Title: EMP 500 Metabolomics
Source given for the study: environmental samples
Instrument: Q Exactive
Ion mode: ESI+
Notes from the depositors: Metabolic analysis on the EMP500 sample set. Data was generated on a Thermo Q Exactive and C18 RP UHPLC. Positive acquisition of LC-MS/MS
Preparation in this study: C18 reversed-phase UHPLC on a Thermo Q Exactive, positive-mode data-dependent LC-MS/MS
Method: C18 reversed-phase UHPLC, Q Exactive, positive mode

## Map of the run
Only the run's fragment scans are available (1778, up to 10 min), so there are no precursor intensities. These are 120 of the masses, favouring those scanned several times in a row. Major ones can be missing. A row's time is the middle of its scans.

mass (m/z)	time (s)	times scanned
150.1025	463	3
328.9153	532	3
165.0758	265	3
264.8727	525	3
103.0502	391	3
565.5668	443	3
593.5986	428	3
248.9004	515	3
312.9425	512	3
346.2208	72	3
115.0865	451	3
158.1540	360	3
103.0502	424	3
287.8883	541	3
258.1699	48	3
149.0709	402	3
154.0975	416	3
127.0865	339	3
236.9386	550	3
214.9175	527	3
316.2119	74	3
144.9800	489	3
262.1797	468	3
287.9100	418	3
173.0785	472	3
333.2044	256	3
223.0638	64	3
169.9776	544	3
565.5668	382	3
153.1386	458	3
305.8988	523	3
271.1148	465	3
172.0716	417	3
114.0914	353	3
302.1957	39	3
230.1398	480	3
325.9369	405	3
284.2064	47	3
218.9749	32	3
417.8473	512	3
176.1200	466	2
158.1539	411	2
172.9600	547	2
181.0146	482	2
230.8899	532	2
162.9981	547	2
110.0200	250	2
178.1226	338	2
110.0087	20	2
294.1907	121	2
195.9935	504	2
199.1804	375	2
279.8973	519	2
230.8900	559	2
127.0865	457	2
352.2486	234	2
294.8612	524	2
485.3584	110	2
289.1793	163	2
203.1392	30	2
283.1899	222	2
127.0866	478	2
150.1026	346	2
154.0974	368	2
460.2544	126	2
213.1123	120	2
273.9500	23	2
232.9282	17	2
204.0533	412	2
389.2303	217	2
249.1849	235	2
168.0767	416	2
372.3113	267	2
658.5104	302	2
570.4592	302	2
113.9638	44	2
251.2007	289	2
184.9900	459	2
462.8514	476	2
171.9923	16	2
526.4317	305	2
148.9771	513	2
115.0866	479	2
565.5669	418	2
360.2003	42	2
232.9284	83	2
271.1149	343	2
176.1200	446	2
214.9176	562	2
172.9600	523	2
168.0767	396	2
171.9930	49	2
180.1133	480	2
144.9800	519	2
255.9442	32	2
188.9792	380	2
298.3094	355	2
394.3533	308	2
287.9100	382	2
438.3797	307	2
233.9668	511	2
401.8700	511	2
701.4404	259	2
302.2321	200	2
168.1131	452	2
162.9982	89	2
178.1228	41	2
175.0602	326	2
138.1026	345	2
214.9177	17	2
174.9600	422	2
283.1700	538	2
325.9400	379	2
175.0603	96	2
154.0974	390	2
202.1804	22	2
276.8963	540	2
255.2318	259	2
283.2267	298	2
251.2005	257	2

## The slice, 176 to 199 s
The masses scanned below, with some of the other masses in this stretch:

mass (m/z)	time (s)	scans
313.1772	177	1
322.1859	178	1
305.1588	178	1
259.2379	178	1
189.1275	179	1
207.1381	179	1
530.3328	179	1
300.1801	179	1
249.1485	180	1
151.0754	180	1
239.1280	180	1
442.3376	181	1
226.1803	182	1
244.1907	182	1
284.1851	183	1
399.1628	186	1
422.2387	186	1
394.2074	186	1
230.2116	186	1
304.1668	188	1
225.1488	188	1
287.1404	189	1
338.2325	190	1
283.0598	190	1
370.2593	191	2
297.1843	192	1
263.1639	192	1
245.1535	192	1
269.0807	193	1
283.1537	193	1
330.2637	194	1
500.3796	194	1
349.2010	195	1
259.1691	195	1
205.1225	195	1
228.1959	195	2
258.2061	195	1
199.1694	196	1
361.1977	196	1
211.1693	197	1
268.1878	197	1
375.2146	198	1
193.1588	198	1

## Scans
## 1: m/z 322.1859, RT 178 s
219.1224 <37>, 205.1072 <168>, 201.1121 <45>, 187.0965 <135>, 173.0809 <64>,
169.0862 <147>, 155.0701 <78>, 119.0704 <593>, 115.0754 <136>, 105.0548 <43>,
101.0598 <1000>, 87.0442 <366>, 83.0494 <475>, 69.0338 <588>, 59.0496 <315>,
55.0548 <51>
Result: Ion C14H28NO7+, likely [M+NH4]+ of C14H24O7; structure open. Estimated probability 0.99.
Annotated peaks:
  m/z 55.0548 C4H7+
  m/z 59.0496 C3H7O+
  m/z 69.0338 C4H5O+
  m/z 83.0494 C5H7O+
  m/z 87.0442 C4H7O2+
  m/z 101.0598 C5H9O2+
  m/z 105.0548 C4H9O3+
  m/z 115.0754 C6H11O2+
  m/z 119.0704 C5H11O3+
  m/z 155.0701 C8H11O3+
  m/z 169.0862 C9H13O3+
  m/z 173.0809 C8H13O4+
  m/z 187.0965 C9H15O4+
  m/z 201.1121 C10H17O4+
  m/z 205.1072 C9H17O5+
Possible structures for C14H24O7 [M+NH4]+ (probability):
  COC(=O)CC(C)OC(=O)CC(C)OC(=O)CC(C)OC 0.14
  CCC(CC(=O)OC(C)CC(=O)OC)OC(=O)CC(C)O (in silico) 0.03
  something else 0.83

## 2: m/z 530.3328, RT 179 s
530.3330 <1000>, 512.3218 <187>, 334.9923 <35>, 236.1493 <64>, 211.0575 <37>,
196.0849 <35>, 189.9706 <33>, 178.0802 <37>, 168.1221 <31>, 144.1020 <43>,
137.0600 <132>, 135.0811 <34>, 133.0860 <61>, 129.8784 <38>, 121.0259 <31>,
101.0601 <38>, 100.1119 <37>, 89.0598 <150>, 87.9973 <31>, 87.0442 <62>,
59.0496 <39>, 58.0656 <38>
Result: Best ion formula, uncertain: C27H48NO9+. This ion alone may not settle the call. Estimated probability 0.52.
Annotated peaks:
  m/z 58.0656 C3H8N+
  m/z 59.0496 C3H7O+
  m/z 87.0442 C4H7O2+
  m/z 89.0598 C4H9O2+
  m/z 100.1119 C6H14N+
  m/z 101.0601 C5H9O2+
  m/z 133.0860 C6H13O3+
  m/z 135.0811 C9H11O+
  m/z 137.0600 C8H9O2+
  m/z 144.1020 C7H14NO2+
  m/z 236.1493 C10H22NO5+
  m/z 512.3218 C27H46NO8+ (loss of H2O)
  m/z 530.3330 C27H48NO9+ (precursor)

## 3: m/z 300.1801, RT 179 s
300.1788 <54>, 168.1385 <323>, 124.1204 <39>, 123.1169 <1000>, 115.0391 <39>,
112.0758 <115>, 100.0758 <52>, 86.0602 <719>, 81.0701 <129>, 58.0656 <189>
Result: Composition C15H26NO5+; not identified further. Estimated probability 1.00.
Annotated peaks:
  m/z 58.0656 C3H8N+
  m/z 81.0701 C6H9+
  m/z 86.0602 C4H8NO+
  m/z 100.0758 C5H10NO+
  m/z 112.0758 C6H10NO+
  m/z 123.1169 C9H15+
  m/z 168.1385 C10H18NO+
  m/z 300.1788 C15H26NO5+ (precursor)

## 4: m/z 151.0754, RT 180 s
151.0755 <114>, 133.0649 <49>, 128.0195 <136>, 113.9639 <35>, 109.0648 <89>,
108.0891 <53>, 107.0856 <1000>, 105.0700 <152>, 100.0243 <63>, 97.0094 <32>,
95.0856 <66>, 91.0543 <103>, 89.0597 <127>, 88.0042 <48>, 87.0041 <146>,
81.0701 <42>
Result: Composition C9H11O2+; not identified further. Estimated probability 1.00. Likely class: Benzene and substituted derivatives.
Annotated peaks:
  m/z 81.0701 C6H9+ (loss of C3H2O2)
  m/z 91.0543 C7H7+ (loss of C2H4O2)
  m/z 95.0856 C7H11+ (loss of C2O2)
  m/z 105.0700 C8H9+ (loss of CH2O2)
  m/z 107.0856 C8H11+ (loss of CO2)
  m/z 109.0648 C7H9O+ (loss of C2H2O)
  m/z 133.0649 C9H9O+ (loss of H2O)
  m/z 151.0755 C9H11O2+ (precursor)

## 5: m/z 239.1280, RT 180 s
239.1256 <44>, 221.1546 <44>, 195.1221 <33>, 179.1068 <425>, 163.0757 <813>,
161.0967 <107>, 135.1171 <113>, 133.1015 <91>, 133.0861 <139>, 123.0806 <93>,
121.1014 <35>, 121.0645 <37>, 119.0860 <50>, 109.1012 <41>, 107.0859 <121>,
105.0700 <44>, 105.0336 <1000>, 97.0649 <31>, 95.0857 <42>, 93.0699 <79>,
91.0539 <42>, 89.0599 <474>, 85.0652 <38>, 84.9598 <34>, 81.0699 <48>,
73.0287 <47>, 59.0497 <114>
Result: Ion C13H19O4+, likely [M+H]+ of C13H18O4; structure open. Estimated probability 0.93. Likely class: Benzene and substituted derivatives.
Annotated peaks:
  m/z 59.0497 C3H7O+
  m/z 73.0287 C3H5O2+
  m/z 81.0699 C6H9+
  m/z 89.0599 C4H9O2+
  m/z 91.0539 C7H7+
  m/z 93.0699 C7H9+
  m/z 95.0857 C7H11+
  m/z 105.0336 C7H5O+
  m/z 105.0700 C8H9+
  m/z 107.0859 C8H11+
  m/z 109.1012 C8H13+
  m/z 119.0860 C9H11+
  m/z 123.0806 C8H11O+
  m/z 133.0861 C6H13O3+
  m/z 133.1015 C10H13+
  m/z 135.1171 C10H15+
  m/z 161.0967 C11H13O+ (loss of C2H6O3)
  m/z 163.0757 C10H11O2+ (loss of C3H8O2)
  m/z 179.1068 C11H15O2+ (loss of C2H4O2)
  m/z 239.1256 C13H19O4+ (precursor)

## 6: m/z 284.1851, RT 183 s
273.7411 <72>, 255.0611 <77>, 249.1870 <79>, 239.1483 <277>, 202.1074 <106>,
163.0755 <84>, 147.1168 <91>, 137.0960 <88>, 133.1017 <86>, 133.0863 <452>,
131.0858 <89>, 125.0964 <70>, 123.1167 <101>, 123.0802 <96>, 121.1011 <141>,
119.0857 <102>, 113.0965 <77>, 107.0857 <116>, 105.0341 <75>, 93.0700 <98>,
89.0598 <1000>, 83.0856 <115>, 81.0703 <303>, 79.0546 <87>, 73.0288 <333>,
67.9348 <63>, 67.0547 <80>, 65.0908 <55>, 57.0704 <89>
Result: Composition C15H26NO4+; not identified further. Estimated probability 0.91.
Annotated peaks:
  m/z 57.0704 C4H9+
  m/z 67.0547 C5H7+
  m/z 73.0288 C3H5O2+
  m/z 79.0546 C6H7+
  m/z 81.0703 C6H9+
  m/z 83.0856 C6H11+
  m/z 93.0700 C7H9+
  m/z 105.0341 C7H5O+
  m/z 107.0857 C8H11+
  m/z 113.0965 C7H13O+
  m/z 119.0857 C9H11+
  m/z 121.1011 C9H13+
  m/z 123.0802 C8H11O+
  m/z 123.1167 C9H15+
  m/z 125.0964 C8H13O+
  m/z 131.0858 C10H11+
  m/z 133.1017 C10H13+
  m/z 137.0960 C9H13O+
  m/z 147.1168 C11H15+
  m/z 202.1074 C9H16NO4+ (loss of C6H10)

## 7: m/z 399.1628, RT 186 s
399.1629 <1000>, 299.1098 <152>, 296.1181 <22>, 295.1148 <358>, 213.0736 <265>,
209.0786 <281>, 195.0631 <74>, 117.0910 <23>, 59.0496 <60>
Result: Ion C17H28NaO9+, likely [M+Na]+ of C17H28O9; structure open. Estimated probability 0.98.
Annotated peaks:
  m/z 59.0496 C3H7O+
  m/z 117.0910 C6H13O2+
  m/z 195.0631 C8H12NaO4+
  m/z 209.0786 C9H14NaO4+
  m/z 213.0736 C8H14NaO5+
  m/z 295.1148 C13H20NaO6+
  m/z 299.1098 C12H20NaO7+
  m/z 399.1629 C17H28NaO9+ (precursor)
Possible structures for C17H28O9 [M+Na]+ (probability):
  COC(=O)CC(C)OC(=O)CC(C)OC(=O)CC(C)OC(=O)CC(C)O (in silico) 0.20
  something else 0.80

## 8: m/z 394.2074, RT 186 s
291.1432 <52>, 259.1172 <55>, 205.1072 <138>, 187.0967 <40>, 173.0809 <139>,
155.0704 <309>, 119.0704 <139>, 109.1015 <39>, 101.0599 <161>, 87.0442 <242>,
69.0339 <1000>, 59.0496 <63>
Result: Appears at about the same time as scan 7, and the two masses fit one molecule, C17H28O9, as [M+Na]+ there and [M+NH4]+ here. So this ion is probably C17H32NO9+.
Annotated peaks:
  m/z 59.0496 C3H7O+
  m/z 69.0339 C4H5O+
  m/z 87.0442 C4H7O2+
  m/z 101.0599 C5H9O2+
  m/z 119.0704 C5H11O3+
  m/z 155.0704 C8H11O3+
  m/z 173.0809 C8H13O4+
  m/z 205.1072 C9H17O5+
  m/z 259.1172 C12H19O6+
  m/z 291.1432 C13H23O7+
Possible structures for C17H28O9 [M+NH4]+ (probability):
  COC(=O)CC(C)OC(=O)CC(C)OC(=O)CC(C)OC(=O)CC(C)O (in silico) 0.18
  something else 0.82

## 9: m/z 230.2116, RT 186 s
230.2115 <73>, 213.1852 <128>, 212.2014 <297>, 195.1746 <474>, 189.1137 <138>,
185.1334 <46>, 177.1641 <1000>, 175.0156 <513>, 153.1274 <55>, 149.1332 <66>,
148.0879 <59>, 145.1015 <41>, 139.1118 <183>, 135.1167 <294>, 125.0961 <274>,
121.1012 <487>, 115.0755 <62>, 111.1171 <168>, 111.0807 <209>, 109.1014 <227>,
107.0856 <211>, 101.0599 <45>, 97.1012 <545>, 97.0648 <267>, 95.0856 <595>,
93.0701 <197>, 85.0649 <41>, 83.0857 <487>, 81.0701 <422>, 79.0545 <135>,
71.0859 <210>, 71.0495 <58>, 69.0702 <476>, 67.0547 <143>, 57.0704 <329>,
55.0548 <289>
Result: Composition C13H28NO2+; not identified further. Estimated probability 0.92.
Annotated peaks:
  m/z 55.0548 C4H7+
  m/z 57.0704 C4H9+
  m/z 67.0547 C5H7+
  m/z 69.0702 C5H9+
  m/z 71.0495 C4H7O+
  m/z 71.0859 C5H11+
  m/z 79.0545 C6H7+
  m/z 81.0701 C6H9+
  m/z 83.0857 C6H11+
  m/z 85.0649 C5H9O+
  m/z 93.0701 C7H9+
  m/z 95.0856 C7H11+
  m/z 97.0648 C6H9O+
  m/z 97.1012 C7H13+
  m/z 101.0599 C5H9O2+
  m/z 107.0856 C8H11+
  m/z 109.1014 C8H13+
  m/z 111.0807 C7H11O+
  m/z 111.1171 C8H15+
  m/z 115.0755 C6H11O2+
  m/z 121.1012 C9H13+
  m/z 125.0961 C8H13O+
  m/z 135.1167 C10H15+
  m/z 149.1332 C11H17+
  m/z 153.1274 C10H17O+
  m/z 177.1641 C13H21+ (loss of 2 H2O + NH3)
  m/z 195.1746 C13H23O+ (loss of H2O + NH3)
  m/z 212.2014 C13H26NO+ (loss of H2O)
  m/z 213.1852 C13H25O2+ (loss of NH3)
  m/z 230.2115 C13H28NO2+ (precursor)

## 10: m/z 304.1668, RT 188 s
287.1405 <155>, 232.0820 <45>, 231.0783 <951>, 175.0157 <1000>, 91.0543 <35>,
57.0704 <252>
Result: Ion C14H27NO4P+, likely [M+NH4]+ of C14H23O4P; structure open. Estimated probability 0.96.
Annotated peaks:
  m/z 57.0704 C4H9+
  m/z 175.0157 C6H8O4P+
  m/z 231.0783 C10H16O4P+ (loss of C4H11N)
  m/z 287.1405 C14H24O4P+ (loss of NH3)
Possible structures for C14H23O4P [M+NH4]+ (probability):
  dibutyl phenyl phosphate, CCCCOP(=O)(OCCCC)Oc1ccccc1 0.10
  (2,4-ditert-butylphenyl) dihydrogen phosphate, CC(C)(C)c1ccc(OP(=O)(O)O)c(C(C)(C)C)c1 0.09
  (3,5-ditert-butylphenyl) dihydrogen phosphate, CC(C)(C)c1cc(OP(=O)(O)O)cc(C(C)(C)C)c1 0.05
  something else 0.76

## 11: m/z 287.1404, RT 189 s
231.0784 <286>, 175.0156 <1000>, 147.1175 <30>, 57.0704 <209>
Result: Comes out with scan 10, and the two masses fit one molecule, C14H23O4P, as [M+NH4]+ there and [M+H]+ here. That would make the ion C14H24O4P+.
Annotated peaks:
  m/z 57.0704 C4H9+
  m/z 175.0156 C6H8O4P+
  m/z 231.0784 C10H16O4P+ (loss of C4H8)

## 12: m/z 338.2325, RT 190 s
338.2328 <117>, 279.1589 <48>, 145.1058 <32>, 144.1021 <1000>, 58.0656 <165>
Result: Composition C19H32NO4+; not identified further. Estimated probability 1.00.
Annotated peaks:
  m/z 58.0656 C3H8N+
  m/z 144.1021 C7H14NO2+
  m/z 279.1589 C16H23O4+ (loss of C3H9N)
  m/z 338.2328 C19H32NO4+ (precursor)

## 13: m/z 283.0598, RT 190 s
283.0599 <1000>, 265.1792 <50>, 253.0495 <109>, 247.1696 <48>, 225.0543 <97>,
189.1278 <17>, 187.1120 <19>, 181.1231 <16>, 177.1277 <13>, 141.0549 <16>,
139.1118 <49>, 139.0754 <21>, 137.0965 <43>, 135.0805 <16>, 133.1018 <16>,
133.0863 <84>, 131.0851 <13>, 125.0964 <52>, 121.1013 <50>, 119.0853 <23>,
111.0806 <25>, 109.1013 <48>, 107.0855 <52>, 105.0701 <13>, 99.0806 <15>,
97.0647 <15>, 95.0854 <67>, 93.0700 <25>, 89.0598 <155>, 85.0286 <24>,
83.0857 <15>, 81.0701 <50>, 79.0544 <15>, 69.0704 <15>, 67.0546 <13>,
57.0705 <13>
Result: Precursor loses CH2O to 253.0495. By mass alone: 141.0549 C7H9O3+, 133.0863 C6H13O3+, 125.0964 C8H13O+, 111.0806 C7H11O+, 105.0701 C8H9+, 99.0806 C6H11O+, 93.0700 C7H9+, 89.0598 C4H9O2+, 85.0286 C4H5O2+, 83.0857 C6H11+, 81.0701 C6H9+, 79.0544 C6H7+, 69.0704 C5H9+, 67.0546 C5H7+, 57.0705 C4H9+. Possible markers: 133.0863 (polyethylene glycol unit), 89.0598 (polyethylene glycol unit). No confident formula. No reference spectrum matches.

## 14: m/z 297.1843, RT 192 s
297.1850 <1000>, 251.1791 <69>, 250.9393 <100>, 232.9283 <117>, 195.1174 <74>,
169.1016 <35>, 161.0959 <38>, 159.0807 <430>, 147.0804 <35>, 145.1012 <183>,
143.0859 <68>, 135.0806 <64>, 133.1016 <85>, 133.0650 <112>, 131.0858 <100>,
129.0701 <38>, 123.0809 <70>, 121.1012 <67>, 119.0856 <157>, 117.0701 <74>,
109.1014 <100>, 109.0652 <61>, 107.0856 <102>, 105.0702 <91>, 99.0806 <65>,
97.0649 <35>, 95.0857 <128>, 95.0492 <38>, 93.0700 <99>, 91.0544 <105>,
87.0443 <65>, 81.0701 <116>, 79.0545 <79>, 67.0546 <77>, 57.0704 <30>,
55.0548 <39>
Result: Composition C20H25O2+; not identified further. Estimated probability 0.98.
Annotated peaks:
  m/z 55.0548 C4H7+
  m/z 57.0704 C4H9+
  m/z 67.0546 C5H7+
  m/z 79.0545 C6H7+
  m/z 81.0701 C6H9+
  m/z 87.0443 C4H7O2+
  m/z 91.0544 C7H7+
  m/z 93.0700 C7H9+
  m/z 95.0492 C6H7O+
  m/z 95.0857 C7H11+
  m/z 97.0649 C6H9O+
  m/z 99.0806 C6H11O+
  m/z 105.0702 C8H9+
  m/z 107.0856 C8H11+
  m/z 109.0652 C7H9O+
  m/z 109.1014 C8H13+
  m/z 117.0701 C9H9+
  m/z 119.0856 C9H11+
  m/z 121.1012 C9H13+
  m/z 123.0809 C8H11O+
  m/z 129.0701 C10H9+
  m/z 131.0858 C10H11+
  m/z 133.0650 C9H9O+
  m/z 133.1016 C10H13+
  m/z 135.0806 C9H11O+
  m/z 143.0859 C11H11+
  m/z 145.1012 C11H13+
  m/z 147.0804 C10H11O+
  m/z 159.0807 C11H11O+
  m/z 161.0959 C11H13O+
  m/z 169.1016 C13H13+
  m/z 195.1174 C15H15+
  m/z 251.1791 C19H23+ (loss of CH2O2)
  m/z 297.1850 C20H25O2+ (precursor)

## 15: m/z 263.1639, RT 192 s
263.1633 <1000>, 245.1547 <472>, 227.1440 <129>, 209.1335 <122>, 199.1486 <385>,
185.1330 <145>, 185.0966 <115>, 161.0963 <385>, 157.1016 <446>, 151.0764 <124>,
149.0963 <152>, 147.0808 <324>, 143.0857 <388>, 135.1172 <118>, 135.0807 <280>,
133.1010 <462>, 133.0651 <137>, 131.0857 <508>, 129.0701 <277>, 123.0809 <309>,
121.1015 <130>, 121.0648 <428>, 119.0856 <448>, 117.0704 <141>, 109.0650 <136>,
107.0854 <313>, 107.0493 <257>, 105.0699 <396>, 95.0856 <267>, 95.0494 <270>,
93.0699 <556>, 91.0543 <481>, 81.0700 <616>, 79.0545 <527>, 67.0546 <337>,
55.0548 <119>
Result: Composition C16H23O3+; not identified further. Estimated probability 1.00.
Annotated peaks:
  m/z 55.0548 C4H7+
  m/z 67.0546 C5H7+
  m/z 79.0545 C6H7+
  m/z 81.0700 C6H9+
  m/z 91.0543 C7H7+
  m/z 93.0699 C7H9+
  m/z 95.0494 C6H7O+
  m/z 95.0856 C7H11+
  m/z 105.0699 C8H9+
  m/z 107.0493 C7H7O+
  m/z 107.0854 C8H11+
  m/z 109.0650 C7H9O+
  m/z 117.0704 C9H9+
  m/z 119.0856 C9H11+
  m/z 121.0648 C8H9O+
  m/z 121.1015 C9H13+
  m/z 123.0809 C8H11O+
  m/z 129.0701 C10H9+
  m/z 131.0857 C10H11+
  m/z 133.0651 C9H9O+
  m/z 133.1010 C10H13+
  m/z 135.0807 C9H11O+
  m/z 135.1172 C10H15+
  m/z 143.0857 C11H11+
  m/z 147.0808 C10H11O+
  m/z 149.0963 C10H13O+
  m/z 151.0764 C9H11O2+
  m/z 157.1016 C12H13+
  m/z 161.0963 C11H13O+
  m/z 185.0966 C13H13O+
  m/z 185.1330 C14H17+ (loss of C2H6O3)
  m/z 199.1486 C15H19+ (loss of CH2O2 + H2O)
  m/z 209.1335 C16H17+ (loss of 3 H2O)
  m/z 227.1440 C16H19O+ (loss of 2 H2O)
  m/z 245.1547 C16H21O2+ (loss of H2O)
  m/z 263.1633 C16H23O3+ (precursor)

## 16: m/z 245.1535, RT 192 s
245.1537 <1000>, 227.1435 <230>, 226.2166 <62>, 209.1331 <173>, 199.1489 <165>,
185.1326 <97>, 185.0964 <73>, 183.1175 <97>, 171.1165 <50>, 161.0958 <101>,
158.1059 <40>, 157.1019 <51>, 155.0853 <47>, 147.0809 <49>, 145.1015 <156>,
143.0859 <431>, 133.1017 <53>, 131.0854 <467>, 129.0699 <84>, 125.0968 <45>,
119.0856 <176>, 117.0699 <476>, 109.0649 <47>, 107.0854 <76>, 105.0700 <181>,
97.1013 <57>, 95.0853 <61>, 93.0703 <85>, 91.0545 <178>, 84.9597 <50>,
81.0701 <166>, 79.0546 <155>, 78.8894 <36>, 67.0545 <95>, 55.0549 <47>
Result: Composition C16H21O2+; not identified further. Estimated probability 1.00.
Annotated peaks:
  m/z 55.0549 C4H7+
  m/z 67.0545 C5H7+
  m/z 79.0546 C6H7+
  m/z 81.0701 C6H9+
  m/z 91.0545 C7H7+
  m/z 93.0703 C7H9+
  m/z 95.0853 C7H11+
  m/z 97.1013 C7H13+
  m/z 105.0700 C8H9+
  m/z 107.0854 C8H11+
  m/z 109.0649 C7H9O+
  m/z 117.0699 C9H9+
  m/z 119.0856 C9H11+
  m/z 125.0968 C8H13O+
  m/z 129.0699 C10H9+
  m/z 131.0854 C10H11+
  m/z 133.1017 C10H13+
  m/z 143.0859 C11H11+
  m/z 145.1015 C11H13+
  m/z 147.0809 C10H11O+ (loss of C6H10O)
  m/z 155.0853 C12H11+ (loss of C4H10O2)
  m/z 157.1019 C12H13+ (loss of C4H8O2)
  m/z 161.0958 C11H13O+ (loss of C5H8O)
  m/z 171.1165 C13H15+ (loss of C3H6O2)
  m/z 183.1175 C14H15+ (loss of C2H6O2)
  m/z 185.0964 C13H13O+ (loss of C3H8O)
  m/z 185.1326 C14H17+ (loss of C2H4O2)
  m/z 199.1489 C15H19+ (loss of CH2O2)
  m/z 209.1331 C16H17+ (loss of 2 H2O)
  m/z 227.1435 C16H19O+ (loss of H2O)
  m/z 245.1537 C16H21O2+ (precursor)

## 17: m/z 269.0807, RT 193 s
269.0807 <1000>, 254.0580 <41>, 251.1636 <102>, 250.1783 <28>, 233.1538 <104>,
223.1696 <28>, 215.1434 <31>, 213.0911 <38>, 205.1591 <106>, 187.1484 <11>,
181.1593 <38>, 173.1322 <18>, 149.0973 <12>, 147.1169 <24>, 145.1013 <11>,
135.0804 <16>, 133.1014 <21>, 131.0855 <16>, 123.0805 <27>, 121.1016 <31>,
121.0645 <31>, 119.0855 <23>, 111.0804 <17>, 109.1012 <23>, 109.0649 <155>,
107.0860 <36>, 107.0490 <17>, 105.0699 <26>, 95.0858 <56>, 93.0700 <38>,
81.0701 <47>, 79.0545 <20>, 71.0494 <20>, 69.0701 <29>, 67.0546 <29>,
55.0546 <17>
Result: Best ion formula, uncertain: C16H13O4+.

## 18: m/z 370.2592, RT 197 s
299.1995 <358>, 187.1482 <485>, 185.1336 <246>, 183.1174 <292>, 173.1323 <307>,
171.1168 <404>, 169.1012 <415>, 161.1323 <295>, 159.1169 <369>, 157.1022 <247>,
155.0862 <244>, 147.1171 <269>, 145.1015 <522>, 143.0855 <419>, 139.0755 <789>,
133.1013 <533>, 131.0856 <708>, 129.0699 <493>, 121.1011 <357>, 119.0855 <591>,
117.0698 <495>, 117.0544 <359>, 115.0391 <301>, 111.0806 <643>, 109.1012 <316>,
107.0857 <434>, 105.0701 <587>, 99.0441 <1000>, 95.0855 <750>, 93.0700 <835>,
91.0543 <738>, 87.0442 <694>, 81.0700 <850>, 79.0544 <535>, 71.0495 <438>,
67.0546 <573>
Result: Composition C20H36NO5+; not identified further. Estimated probability 1.00.
Annotated peaks:
  m/z 67.0546 C5H7+
  m/z 71.0495 C4H7O+
  m/z 79.0544 C6H7+
  m/z 81.0700 C6H9+
  m/z 87.0442 C4H7O2+
  m/z 91.0543 C7H7+
  m/z 93.0700 C7H9+
  m/z 95.0855 C7H11+
  m/z 99.0441 C5H7O2+
  m/z 105.0701 C8H9+
  m/z 107.0857 C8H11+
  m/z 109.1012 C8H13+
  m/z 111.0806 C7H11O+
  m/z 115.0391 C5H7O3+
  m/z 117.0544 C5H9O3+
  m/z 117.0698 C9H9+
  m/z 119.0855 C9H11+
  m/z 121.1011 C9H13+
  m/z 129.0699 C10H9+
  m/z 131.0856 C10H11+
  m/z 133.1013 C10H13+
  m/z 139.0755 C8H11O2+
  m/z 143.0855 C11H11+
  m/z 145.1015 C11H13+
  m/z 147.1171 C11H15+
  m/z 155.0862 C12H11+
  m/z 157.1022 C12H13+
  m/z 159.1169 C12H15+
  m/z 161.1323 C12H17+
  m/z 169.1012 C13H13+
  m/z 171.1168 C13H15+
  m/z 173.1323 C13H17+
  m/z 183.1174 C14H15+
  m/z 185.1336 C14H17+
  m/z 187.1482 C14H19+
  m/z 299.1995 C20H27O2+

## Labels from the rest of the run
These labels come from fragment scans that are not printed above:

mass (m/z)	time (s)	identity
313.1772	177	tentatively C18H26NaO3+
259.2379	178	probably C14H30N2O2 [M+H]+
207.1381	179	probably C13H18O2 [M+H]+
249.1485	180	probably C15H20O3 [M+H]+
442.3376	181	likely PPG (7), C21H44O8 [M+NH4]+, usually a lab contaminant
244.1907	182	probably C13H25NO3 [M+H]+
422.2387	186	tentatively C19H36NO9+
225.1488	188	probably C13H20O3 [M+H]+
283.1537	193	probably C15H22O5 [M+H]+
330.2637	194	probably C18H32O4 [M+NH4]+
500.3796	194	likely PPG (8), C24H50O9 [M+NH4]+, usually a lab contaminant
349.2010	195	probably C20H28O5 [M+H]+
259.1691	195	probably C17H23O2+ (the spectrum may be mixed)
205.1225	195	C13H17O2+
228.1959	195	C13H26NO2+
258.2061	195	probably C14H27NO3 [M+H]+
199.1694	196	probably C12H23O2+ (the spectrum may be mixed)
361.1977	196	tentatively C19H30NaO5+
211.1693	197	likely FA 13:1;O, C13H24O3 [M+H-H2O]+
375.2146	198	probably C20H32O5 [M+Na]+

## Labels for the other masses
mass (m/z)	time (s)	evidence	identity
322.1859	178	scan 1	probably C14H24O7 [M+NH4]+
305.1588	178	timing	probably [M+H]+ of the molecule that gives 322.1859 (C14H24O7)
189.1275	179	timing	probably [M+H-H2O]+ of the molecule that gives 207.1381 (C13H18O2)
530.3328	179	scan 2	tentatively C27H48NO9+
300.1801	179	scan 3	C15H26NO5+
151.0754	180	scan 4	C9H11O2+
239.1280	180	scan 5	probably C13H18O4 [M+H]+
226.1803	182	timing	probably [M+H-H2O]+ of the molecule that gives 244.1907 (C13H25NO3)
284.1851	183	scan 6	C15H26NO4+
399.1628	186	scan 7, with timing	probably [M+Na]+ of the molecule that gives 394.2074 (C17H28O9)
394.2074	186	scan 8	probably C17H28O9 [M+NH4]+
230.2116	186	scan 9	C13H28NO2+
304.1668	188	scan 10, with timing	probably [M+NH4]+ of the molecule that gives 287.1404 (C14H23O4P)
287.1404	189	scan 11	probably C14H23O4P [M+H]+
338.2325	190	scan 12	C19H32NO4+
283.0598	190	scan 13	unassigned
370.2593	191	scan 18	C20H36NO5+
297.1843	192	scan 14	C20H25O2+
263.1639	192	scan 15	C16H23O3+
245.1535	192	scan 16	C16H21O2+
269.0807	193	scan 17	tentatively C16H13O4+
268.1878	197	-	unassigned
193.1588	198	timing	probably [M+H-2H2O]+ of the molecule that gives 211.1693 (likely FA 13:1;O)

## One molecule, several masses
- At 178 s, 2 masses probably come from one molecule, C14H24O7: 322.1859 [M+NH4]+ and 305.1588 [M+H]+.
- At 179 s, 2 masses probably come from one molecule, C13H18O2: 207.1381 [M+H]+ and 189.1275 [M+H-H2O]+.
- At 182 s, 2 masses probably come from one molecule, C13H25NO3: 244.1907 [M+H]+ and 226.1803 [M+H-H2O]+.
- At 186 s, 2 masses probably come from one molecule, C17H28O9: 394.2074 [M+NH4]+ and 399.1628 [M+Na]+.
- At 189 s, 2 masses probably come from one molecule, C14H23O4P: 287.1404 [M+H]+ and 304.1668 [M+NH4]+.
- At 197 s, 2 masses probably come from one molecule, likely FA 13:1;O (C13H24O3): 211.1693 [M+H-H2O]+ and 193.1588 [M+H-2H2O]+.